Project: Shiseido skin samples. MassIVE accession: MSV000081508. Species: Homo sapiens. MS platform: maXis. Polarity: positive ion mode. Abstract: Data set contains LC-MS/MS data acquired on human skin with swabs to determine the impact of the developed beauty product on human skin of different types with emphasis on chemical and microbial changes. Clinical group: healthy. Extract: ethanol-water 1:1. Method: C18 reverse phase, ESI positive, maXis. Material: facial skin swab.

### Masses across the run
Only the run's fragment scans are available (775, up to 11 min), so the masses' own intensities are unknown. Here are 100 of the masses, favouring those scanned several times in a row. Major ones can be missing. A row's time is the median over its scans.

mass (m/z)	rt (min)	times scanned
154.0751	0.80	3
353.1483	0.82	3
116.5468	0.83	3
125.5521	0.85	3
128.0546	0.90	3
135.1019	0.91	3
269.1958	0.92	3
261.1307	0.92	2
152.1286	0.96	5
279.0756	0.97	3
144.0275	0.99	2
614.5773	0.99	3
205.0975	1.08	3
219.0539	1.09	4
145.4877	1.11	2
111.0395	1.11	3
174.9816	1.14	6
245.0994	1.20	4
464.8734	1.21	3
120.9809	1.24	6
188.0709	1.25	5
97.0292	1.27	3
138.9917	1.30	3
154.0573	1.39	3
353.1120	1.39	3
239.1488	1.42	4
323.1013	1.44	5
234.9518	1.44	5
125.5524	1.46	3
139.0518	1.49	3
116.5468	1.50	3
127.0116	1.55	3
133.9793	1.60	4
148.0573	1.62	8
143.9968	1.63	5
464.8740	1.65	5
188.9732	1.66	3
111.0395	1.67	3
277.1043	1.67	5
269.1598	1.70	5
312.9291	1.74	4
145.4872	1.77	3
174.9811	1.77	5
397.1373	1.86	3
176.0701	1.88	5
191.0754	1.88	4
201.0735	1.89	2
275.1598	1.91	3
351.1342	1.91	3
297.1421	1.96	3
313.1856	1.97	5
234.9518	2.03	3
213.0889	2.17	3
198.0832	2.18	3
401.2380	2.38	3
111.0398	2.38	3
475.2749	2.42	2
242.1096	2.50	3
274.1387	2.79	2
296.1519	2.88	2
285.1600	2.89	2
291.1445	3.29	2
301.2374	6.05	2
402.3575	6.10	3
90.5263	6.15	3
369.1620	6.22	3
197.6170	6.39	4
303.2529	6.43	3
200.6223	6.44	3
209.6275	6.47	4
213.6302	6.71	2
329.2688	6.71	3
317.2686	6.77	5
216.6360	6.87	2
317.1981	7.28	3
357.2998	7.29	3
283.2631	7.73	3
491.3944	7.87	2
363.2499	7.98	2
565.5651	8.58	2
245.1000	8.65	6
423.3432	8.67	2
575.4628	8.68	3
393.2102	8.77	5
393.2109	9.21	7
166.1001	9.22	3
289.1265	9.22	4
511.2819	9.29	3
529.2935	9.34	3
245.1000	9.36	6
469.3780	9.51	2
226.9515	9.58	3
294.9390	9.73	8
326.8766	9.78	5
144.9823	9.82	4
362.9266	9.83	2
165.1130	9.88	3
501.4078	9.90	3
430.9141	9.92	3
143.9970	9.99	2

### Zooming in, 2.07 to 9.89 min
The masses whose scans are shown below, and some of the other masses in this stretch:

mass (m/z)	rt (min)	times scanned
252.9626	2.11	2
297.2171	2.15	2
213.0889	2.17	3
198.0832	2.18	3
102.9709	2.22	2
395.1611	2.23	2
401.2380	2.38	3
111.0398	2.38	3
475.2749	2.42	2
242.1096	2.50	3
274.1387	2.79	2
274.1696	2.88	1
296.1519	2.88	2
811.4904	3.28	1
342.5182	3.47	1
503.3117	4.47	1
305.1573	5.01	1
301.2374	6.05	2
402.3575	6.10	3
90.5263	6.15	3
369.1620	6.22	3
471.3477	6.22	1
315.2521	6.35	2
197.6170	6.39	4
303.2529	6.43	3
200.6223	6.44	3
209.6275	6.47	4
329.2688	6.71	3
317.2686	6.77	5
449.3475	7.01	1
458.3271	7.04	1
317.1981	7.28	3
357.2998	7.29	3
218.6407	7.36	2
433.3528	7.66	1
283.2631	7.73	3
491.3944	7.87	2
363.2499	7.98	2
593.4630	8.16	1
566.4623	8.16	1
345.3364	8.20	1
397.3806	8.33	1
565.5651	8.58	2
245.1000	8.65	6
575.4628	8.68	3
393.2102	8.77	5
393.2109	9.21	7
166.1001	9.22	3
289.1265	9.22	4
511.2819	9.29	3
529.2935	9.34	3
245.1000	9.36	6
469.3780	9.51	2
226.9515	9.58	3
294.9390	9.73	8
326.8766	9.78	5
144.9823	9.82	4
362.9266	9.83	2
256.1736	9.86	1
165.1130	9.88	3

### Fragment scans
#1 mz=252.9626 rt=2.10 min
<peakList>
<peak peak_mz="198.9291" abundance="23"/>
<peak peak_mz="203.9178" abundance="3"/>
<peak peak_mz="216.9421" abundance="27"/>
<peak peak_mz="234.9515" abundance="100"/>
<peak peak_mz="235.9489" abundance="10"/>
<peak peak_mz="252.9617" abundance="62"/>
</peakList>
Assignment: Reads as inorganic or metal-containing ion.

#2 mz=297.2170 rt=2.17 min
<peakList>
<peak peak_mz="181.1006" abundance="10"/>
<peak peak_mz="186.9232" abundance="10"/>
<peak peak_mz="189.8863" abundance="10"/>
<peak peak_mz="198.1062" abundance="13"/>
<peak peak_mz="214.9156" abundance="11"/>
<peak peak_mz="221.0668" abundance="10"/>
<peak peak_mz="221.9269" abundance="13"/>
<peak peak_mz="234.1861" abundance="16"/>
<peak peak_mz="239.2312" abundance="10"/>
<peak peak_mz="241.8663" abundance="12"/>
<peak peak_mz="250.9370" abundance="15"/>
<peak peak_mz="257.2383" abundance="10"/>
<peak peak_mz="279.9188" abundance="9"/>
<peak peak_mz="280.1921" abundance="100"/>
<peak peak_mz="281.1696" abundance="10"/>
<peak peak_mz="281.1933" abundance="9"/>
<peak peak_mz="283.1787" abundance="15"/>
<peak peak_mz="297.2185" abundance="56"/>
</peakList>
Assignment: Ion formula probably C16H29N2O3+.
Fragment ions: 234.1861 C15H24NO+ | 280.1921 C16H26NO3+ | 297.2185 C16H29N2O3+ precursor
Chance of each structure for C16H25NO3 [M+NH4]+: CC1CCCCN1C(=O)C12CCC(C)(C(=O)O1)C2(C)C 0.14 | CC1CCCN(C(=O)C23CCC(C)(C(=O)O2)C3(C)C)C1 0.05 | something else 0.81

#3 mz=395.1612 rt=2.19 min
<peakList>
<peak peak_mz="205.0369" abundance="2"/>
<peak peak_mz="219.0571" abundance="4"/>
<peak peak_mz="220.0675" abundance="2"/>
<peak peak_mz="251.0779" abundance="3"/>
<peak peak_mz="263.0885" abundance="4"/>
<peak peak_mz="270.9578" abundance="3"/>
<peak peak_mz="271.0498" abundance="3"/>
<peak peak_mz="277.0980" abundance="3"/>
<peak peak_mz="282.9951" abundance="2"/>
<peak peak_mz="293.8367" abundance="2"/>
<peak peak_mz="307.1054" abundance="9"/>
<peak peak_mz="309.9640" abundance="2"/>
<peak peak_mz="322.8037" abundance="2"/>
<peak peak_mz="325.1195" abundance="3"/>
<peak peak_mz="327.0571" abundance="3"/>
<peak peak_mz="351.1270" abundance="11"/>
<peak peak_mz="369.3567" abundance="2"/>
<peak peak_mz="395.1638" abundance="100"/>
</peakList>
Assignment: Tentative formulas, best first: C22H23N2O5+ 0.17. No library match.

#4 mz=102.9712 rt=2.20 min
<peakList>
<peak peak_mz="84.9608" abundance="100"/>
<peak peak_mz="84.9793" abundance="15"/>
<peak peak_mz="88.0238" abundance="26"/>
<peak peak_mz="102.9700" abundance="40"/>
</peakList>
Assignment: Reads as inorganic or metal-containing ion. A better scan would help confirm this.

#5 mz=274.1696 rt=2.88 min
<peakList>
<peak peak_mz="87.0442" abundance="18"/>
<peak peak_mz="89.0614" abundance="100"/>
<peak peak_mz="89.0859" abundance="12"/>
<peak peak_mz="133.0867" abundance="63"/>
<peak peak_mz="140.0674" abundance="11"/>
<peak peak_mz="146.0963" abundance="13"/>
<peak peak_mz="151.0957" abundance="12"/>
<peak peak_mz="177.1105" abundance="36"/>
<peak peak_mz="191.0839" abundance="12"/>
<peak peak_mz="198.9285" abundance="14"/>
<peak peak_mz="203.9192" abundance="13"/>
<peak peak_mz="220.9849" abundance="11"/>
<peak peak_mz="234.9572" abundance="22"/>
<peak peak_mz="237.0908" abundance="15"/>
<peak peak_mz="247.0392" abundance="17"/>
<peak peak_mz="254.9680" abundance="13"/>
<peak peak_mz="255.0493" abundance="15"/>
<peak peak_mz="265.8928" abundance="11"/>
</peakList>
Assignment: Fragments with one fitting formula: 89.0614 C4H9O2+. Often a marker: 89.0614 (polyethylene glycol unit); isomers are possible. Formula: undetermined. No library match.

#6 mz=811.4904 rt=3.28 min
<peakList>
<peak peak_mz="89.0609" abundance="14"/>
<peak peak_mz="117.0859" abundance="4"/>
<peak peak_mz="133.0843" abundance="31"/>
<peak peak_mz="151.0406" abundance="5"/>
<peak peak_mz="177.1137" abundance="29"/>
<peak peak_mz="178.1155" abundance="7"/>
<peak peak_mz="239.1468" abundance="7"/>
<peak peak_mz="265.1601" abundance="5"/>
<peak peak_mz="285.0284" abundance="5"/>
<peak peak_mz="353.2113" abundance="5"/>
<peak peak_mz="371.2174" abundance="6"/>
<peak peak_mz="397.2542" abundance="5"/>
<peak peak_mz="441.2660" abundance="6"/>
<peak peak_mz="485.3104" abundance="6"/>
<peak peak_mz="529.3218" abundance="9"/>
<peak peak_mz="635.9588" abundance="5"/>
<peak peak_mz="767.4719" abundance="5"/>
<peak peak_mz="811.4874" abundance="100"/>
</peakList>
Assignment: [M+H]+ of C36H74O19, probably OCCOCCOCCOCCOCCOCCOCCOCCOCCOCCOCCOCCOCCOCCOCCOCCOCCOCCO.
Fragment ions: 89.0609 C4H9O2+ | 133.0843 C6H13O3+ | 151.0406 C8H7O3+ | 177.1137 C8H17O4+ | 239.1468 C10H23O6+ | 265.1601 C19H21O+ | 353.2113 C23H29O3+ | 529.3218 C24H49O12+ | 767.4719 C34H71O18+ | 811.4874 C36H75O19+ precursor
Chance of each structure for C36H74O19 [M+H]+: OCCOCCOCCOCCOCCOCCOCCOCCOCCOCCOCCOCCOCCOCCOCCOCCOCCOCCO 0.71 | something else 0.29

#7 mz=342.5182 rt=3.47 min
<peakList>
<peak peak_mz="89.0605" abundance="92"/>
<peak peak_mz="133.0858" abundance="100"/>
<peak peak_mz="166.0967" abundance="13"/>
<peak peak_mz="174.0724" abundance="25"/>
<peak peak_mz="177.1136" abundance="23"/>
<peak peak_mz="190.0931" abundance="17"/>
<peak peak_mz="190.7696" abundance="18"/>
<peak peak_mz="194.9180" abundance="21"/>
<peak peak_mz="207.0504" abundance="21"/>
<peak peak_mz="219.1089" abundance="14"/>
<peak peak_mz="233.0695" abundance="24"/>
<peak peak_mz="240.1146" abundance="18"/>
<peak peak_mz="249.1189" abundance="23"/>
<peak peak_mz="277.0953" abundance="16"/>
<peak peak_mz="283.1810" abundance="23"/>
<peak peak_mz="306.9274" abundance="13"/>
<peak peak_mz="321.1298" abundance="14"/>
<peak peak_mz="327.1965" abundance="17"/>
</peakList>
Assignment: Fragments with one fitting formula: 89.0605 C4H9O2+. Often a marker: 89.0605 (polyethylene glycol unit); isomers are possible. Formula: undetermined. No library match.

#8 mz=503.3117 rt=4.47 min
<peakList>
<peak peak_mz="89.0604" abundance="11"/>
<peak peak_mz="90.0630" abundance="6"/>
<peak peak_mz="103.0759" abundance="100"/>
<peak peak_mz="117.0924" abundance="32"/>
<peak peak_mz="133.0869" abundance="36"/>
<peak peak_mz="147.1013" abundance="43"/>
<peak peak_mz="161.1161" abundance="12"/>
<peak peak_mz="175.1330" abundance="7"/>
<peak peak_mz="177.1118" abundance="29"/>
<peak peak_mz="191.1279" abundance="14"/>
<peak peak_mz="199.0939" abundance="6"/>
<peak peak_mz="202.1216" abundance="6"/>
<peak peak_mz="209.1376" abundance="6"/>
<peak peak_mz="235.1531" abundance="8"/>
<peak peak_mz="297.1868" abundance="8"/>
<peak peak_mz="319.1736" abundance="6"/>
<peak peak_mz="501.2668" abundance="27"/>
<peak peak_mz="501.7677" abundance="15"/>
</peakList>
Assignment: Fragments with one fitting formula: 89.0604 C4H9O2+. Tentative formulas, best first: C28H43N2O6+ 0.15. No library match.

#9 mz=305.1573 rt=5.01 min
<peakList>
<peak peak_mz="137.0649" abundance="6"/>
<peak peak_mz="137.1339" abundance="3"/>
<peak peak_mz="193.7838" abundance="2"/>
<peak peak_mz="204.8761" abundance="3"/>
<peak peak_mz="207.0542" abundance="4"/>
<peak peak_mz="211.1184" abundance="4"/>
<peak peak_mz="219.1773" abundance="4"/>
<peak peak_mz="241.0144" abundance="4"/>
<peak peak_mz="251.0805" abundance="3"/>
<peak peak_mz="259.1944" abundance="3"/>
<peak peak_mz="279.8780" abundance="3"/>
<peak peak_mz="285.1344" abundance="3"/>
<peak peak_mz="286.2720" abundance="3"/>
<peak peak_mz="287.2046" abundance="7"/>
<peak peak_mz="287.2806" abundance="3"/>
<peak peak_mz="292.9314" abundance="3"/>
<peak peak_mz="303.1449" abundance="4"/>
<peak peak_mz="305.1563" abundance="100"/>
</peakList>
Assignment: Fragments with one fitting formula: 137.1339 C10H17+. Formula: undetermined. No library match.

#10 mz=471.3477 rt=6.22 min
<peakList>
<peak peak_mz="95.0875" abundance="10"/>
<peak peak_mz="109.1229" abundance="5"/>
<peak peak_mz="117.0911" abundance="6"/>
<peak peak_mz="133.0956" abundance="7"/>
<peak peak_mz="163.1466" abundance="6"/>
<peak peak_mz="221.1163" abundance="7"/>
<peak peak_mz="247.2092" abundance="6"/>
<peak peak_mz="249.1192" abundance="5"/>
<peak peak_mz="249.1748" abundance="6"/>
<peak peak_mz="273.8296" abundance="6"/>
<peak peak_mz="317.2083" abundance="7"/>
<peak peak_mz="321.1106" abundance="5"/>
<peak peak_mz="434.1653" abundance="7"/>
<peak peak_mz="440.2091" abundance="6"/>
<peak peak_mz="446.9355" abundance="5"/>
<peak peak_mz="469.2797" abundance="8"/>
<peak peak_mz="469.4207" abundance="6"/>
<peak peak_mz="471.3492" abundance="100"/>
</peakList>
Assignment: Ion formula probably C30H47O4+.

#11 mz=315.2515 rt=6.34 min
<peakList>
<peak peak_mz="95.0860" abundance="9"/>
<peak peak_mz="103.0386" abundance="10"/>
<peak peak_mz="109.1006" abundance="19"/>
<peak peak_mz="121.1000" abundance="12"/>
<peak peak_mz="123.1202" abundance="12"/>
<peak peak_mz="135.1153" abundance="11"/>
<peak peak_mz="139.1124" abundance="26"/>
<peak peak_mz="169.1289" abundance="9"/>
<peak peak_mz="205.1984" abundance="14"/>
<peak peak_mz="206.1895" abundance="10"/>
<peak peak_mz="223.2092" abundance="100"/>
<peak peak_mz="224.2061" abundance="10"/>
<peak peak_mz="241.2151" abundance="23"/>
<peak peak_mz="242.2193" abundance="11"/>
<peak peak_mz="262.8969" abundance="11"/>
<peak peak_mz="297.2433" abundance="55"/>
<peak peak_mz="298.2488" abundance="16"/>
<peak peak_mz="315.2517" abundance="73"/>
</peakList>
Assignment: Ion formula C18H35O4+; adduct and structure open. A better scan would help confirm this.

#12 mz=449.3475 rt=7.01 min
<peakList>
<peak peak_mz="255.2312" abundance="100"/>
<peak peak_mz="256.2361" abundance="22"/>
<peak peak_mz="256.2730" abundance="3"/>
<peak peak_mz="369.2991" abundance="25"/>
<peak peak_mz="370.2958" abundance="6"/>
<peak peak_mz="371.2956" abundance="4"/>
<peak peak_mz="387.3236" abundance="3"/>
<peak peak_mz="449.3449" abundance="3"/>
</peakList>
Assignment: Ion formula probably C24H49O7+. This ion alone may not settle the call.
Fragment ions: 255.2312 C16H31O2+ | 369.2991 C22H41O4+ | 449.3449 C24H49O7+ precursor

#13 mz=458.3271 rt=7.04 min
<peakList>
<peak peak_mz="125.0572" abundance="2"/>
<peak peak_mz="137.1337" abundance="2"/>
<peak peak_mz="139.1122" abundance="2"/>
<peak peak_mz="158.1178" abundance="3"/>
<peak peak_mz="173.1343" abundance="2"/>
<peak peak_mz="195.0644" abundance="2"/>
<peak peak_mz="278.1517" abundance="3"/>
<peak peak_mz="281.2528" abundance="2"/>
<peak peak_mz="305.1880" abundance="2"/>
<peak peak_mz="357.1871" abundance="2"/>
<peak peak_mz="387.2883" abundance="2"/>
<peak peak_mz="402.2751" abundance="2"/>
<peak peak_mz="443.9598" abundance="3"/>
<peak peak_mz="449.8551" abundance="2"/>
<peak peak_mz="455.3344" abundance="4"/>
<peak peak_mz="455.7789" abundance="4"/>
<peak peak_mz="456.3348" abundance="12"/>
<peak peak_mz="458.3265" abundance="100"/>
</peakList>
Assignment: Fragments with one fitting formula: 137.1337 C10H17+. Formula: undetermined. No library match.

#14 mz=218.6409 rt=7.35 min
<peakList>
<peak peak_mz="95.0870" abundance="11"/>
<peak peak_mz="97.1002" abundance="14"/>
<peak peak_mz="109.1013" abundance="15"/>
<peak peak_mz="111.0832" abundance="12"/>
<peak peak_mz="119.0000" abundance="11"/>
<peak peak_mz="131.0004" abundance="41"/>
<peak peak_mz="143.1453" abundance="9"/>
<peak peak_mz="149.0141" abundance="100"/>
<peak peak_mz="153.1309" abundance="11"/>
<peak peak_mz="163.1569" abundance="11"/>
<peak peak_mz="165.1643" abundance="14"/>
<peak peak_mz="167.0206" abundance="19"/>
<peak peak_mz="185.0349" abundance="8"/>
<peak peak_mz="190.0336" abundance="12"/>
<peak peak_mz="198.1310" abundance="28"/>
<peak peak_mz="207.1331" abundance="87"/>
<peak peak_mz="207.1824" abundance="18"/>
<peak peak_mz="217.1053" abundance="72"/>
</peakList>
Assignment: Formula: undetermined. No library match.

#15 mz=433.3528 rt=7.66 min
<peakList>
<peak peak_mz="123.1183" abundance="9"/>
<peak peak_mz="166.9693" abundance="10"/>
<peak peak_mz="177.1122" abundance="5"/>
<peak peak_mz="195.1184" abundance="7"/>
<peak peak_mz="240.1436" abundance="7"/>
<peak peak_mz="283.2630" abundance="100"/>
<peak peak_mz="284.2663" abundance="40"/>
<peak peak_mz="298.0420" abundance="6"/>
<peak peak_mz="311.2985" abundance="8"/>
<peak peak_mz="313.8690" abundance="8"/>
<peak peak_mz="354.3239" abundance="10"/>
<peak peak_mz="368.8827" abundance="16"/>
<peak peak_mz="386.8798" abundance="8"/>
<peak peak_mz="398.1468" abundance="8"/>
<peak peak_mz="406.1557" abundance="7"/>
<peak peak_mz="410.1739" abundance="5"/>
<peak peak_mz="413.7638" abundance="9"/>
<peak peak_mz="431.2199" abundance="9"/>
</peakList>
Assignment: [M+H]+ of C24H48O6; a weak lead is 2-[2-[2-(2-hydroxyethoxy)ethoxy]ethoxy]ethyl hexadecanoate, CCCCCCCCCCCCCCCC(=O)OCCOCCOCCOCCO or something close to it.
Fragment ions: 123.1183 C9H15+ | 283.2630 C18H35O2+ | 311.2985 C20H39O2+

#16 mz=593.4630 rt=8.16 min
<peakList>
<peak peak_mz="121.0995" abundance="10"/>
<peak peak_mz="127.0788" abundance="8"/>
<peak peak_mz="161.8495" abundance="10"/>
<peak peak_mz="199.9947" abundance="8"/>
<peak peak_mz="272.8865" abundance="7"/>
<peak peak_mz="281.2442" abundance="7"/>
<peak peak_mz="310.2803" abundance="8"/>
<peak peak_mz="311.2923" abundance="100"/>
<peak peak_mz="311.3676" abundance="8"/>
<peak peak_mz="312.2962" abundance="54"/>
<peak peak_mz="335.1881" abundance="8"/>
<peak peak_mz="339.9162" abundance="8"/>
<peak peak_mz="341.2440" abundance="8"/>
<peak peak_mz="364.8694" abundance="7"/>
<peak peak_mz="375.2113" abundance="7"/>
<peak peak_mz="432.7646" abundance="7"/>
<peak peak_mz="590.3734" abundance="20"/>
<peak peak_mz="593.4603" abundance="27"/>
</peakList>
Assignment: [M+H]+ of C32H64O9; a weak lead is CCCCCCCCCCCCCCCCCC(=O)OCCOCCOCCOCCOCCOCCOCCO or something close to it. A better scan would help confirm this.
Fragment ions: 121.0995 C9H13+ | 311.2923 C20H39O2+ | 311.3676 C22H47+ | 593.4603 C32H65O9+ precursor

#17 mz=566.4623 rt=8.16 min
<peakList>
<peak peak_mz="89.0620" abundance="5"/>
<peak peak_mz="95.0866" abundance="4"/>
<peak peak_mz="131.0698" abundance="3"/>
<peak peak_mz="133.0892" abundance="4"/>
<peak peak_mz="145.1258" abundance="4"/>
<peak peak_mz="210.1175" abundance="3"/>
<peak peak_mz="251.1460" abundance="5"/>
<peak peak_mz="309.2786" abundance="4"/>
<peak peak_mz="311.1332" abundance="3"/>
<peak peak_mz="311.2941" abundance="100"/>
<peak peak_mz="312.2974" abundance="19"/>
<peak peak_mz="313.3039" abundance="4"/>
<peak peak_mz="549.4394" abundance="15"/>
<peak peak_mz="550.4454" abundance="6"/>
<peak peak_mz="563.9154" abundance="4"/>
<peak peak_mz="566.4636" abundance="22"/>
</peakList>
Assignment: [M+NH4]+ of C30H60O8; a weak lead is CCCCCCCCCCCCCCCCCC(=O)OCCOCCOCCOCCOCCOCCO or something close to it.
Fragment ions: 95.0866 C7H11+ | 309.2786 C20H37O2+ | 311.2941 C20H39O2+ | 549.4394 C30H61O8+ | 566.4636 C30H64NO8+ precursor

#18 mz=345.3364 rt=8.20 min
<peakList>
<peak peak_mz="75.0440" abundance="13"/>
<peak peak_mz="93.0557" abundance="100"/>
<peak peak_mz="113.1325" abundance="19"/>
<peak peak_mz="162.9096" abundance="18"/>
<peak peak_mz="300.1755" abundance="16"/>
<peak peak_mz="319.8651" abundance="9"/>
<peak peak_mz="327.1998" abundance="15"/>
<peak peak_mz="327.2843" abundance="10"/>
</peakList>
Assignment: Ion formula probably C21H45O3+. A better scan would help confirm this.
Fragment ions: 75.0440 C3H7O2+ | 93.0557 C3H9O3+ | 113.1325 C8H17+

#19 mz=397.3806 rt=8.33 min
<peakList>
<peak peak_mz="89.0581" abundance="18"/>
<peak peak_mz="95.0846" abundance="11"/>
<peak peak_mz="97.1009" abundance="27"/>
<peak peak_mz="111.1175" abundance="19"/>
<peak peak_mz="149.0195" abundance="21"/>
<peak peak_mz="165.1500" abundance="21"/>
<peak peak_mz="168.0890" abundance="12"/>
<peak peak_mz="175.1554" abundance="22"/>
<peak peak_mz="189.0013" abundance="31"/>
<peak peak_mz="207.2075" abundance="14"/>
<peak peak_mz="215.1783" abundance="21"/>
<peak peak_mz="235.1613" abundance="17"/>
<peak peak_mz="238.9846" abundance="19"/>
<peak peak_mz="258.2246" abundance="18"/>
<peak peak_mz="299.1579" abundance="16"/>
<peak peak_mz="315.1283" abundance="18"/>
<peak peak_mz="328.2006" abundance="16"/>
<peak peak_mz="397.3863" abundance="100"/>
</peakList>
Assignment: Fragments with one fitting formula: 111.1175 C8H15+, 97.1009 C7H13+, 89.0581 C4H9O2+. Often a marker: 89.0581 (polyethylene glycol unit); isomers are possible. Formula: undetermined. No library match.

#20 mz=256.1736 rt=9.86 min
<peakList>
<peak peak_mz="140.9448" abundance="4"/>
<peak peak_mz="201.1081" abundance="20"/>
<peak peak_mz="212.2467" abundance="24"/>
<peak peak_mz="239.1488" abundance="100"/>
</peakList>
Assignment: [M+NH4]+ of C10H22O6, probably pentaethylene glycol, OCCOCCOCCOCCOCCO. A better scan would help confirm this.
Fragment ions: 239.1488 C10H23O6+
Chance of each structure for C10H22O6 [M+NH4]+: pentaethylene glycol, OCCOCCOCCOCCOCCO 0.77 | something else 0.23

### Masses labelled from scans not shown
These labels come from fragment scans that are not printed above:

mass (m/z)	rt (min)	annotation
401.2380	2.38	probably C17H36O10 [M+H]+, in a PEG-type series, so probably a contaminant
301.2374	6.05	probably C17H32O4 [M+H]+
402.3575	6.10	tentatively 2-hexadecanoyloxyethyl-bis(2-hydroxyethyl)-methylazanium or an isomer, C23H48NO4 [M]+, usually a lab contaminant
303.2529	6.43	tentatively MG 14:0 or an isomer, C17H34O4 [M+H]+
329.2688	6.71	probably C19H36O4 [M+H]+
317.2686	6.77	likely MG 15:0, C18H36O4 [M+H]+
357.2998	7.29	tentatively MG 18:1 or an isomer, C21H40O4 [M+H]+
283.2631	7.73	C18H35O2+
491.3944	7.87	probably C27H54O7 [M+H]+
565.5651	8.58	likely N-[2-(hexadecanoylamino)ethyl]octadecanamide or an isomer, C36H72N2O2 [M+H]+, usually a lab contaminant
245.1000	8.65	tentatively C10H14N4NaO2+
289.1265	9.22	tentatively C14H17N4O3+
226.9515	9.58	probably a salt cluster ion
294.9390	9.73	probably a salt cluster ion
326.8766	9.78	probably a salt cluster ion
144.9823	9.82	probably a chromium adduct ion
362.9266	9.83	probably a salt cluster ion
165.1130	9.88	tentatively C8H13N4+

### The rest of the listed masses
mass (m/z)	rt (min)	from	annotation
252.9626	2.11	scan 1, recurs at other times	probably an inorganic or metal-containing ion (perhaps background, or a peak's tail)
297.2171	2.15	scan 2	tentatively C16H29N2O3+
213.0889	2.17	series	probably an ethoxylated polymer, in a series with steps of C2H4O
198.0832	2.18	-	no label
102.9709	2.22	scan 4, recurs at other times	probably an inorganic or metal-containing ion (perhaps background, or a peak's tail)
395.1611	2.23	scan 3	no label
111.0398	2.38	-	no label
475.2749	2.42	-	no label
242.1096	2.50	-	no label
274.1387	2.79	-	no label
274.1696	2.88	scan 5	no label
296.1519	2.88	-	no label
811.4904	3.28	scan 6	likely OCCOCCOCCOCCOCCOCCOCCOCCOCCOCCOCCOCCOCCOCCOCCOCCOCCOCCO, C36H74O19 [M+H]+, usually a lab contaminant
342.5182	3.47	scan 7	no label
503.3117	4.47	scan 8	no label
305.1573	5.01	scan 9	no label
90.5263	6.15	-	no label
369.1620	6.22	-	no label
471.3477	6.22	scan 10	tentatively C30H47O4+
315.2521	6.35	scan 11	probably C18H35O4+
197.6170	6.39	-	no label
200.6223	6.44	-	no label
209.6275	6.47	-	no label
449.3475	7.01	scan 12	tentatively C24H49O7+
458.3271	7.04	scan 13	no label
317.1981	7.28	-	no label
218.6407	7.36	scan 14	no label
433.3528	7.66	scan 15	tentatively 2-[2-[2-(2-hydroxyethoxy)ethoxy]ethoxy]ethyl hexadecanoate or an isomer, C24H48O6 [M+H]+, usually a lab contaminant
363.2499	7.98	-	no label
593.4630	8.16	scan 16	tentatively CCCCCCCCCCCCCCCCCC(=O)OCCOCCOCCOCCOCCOCCOCCO or an isomer, C32H64O9 [M+H]+, usually a lab contaminant
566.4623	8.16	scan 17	tentatively CCCCCCCCCCCCCCCCCC(=O)OCCOCCOCCOCCOCCOCCO or an isomer, C30H60O8 [M+NH4]+, usually a lab contaminant
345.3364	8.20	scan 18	tentatively C21H45O3+
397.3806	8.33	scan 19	no label
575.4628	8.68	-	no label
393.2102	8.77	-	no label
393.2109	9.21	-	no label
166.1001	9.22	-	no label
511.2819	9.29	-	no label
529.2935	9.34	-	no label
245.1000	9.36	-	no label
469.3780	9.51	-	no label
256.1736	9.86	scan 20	likely pentaethylene glycol, C10H22O6 [M+NH4]+, usually a lab contaminant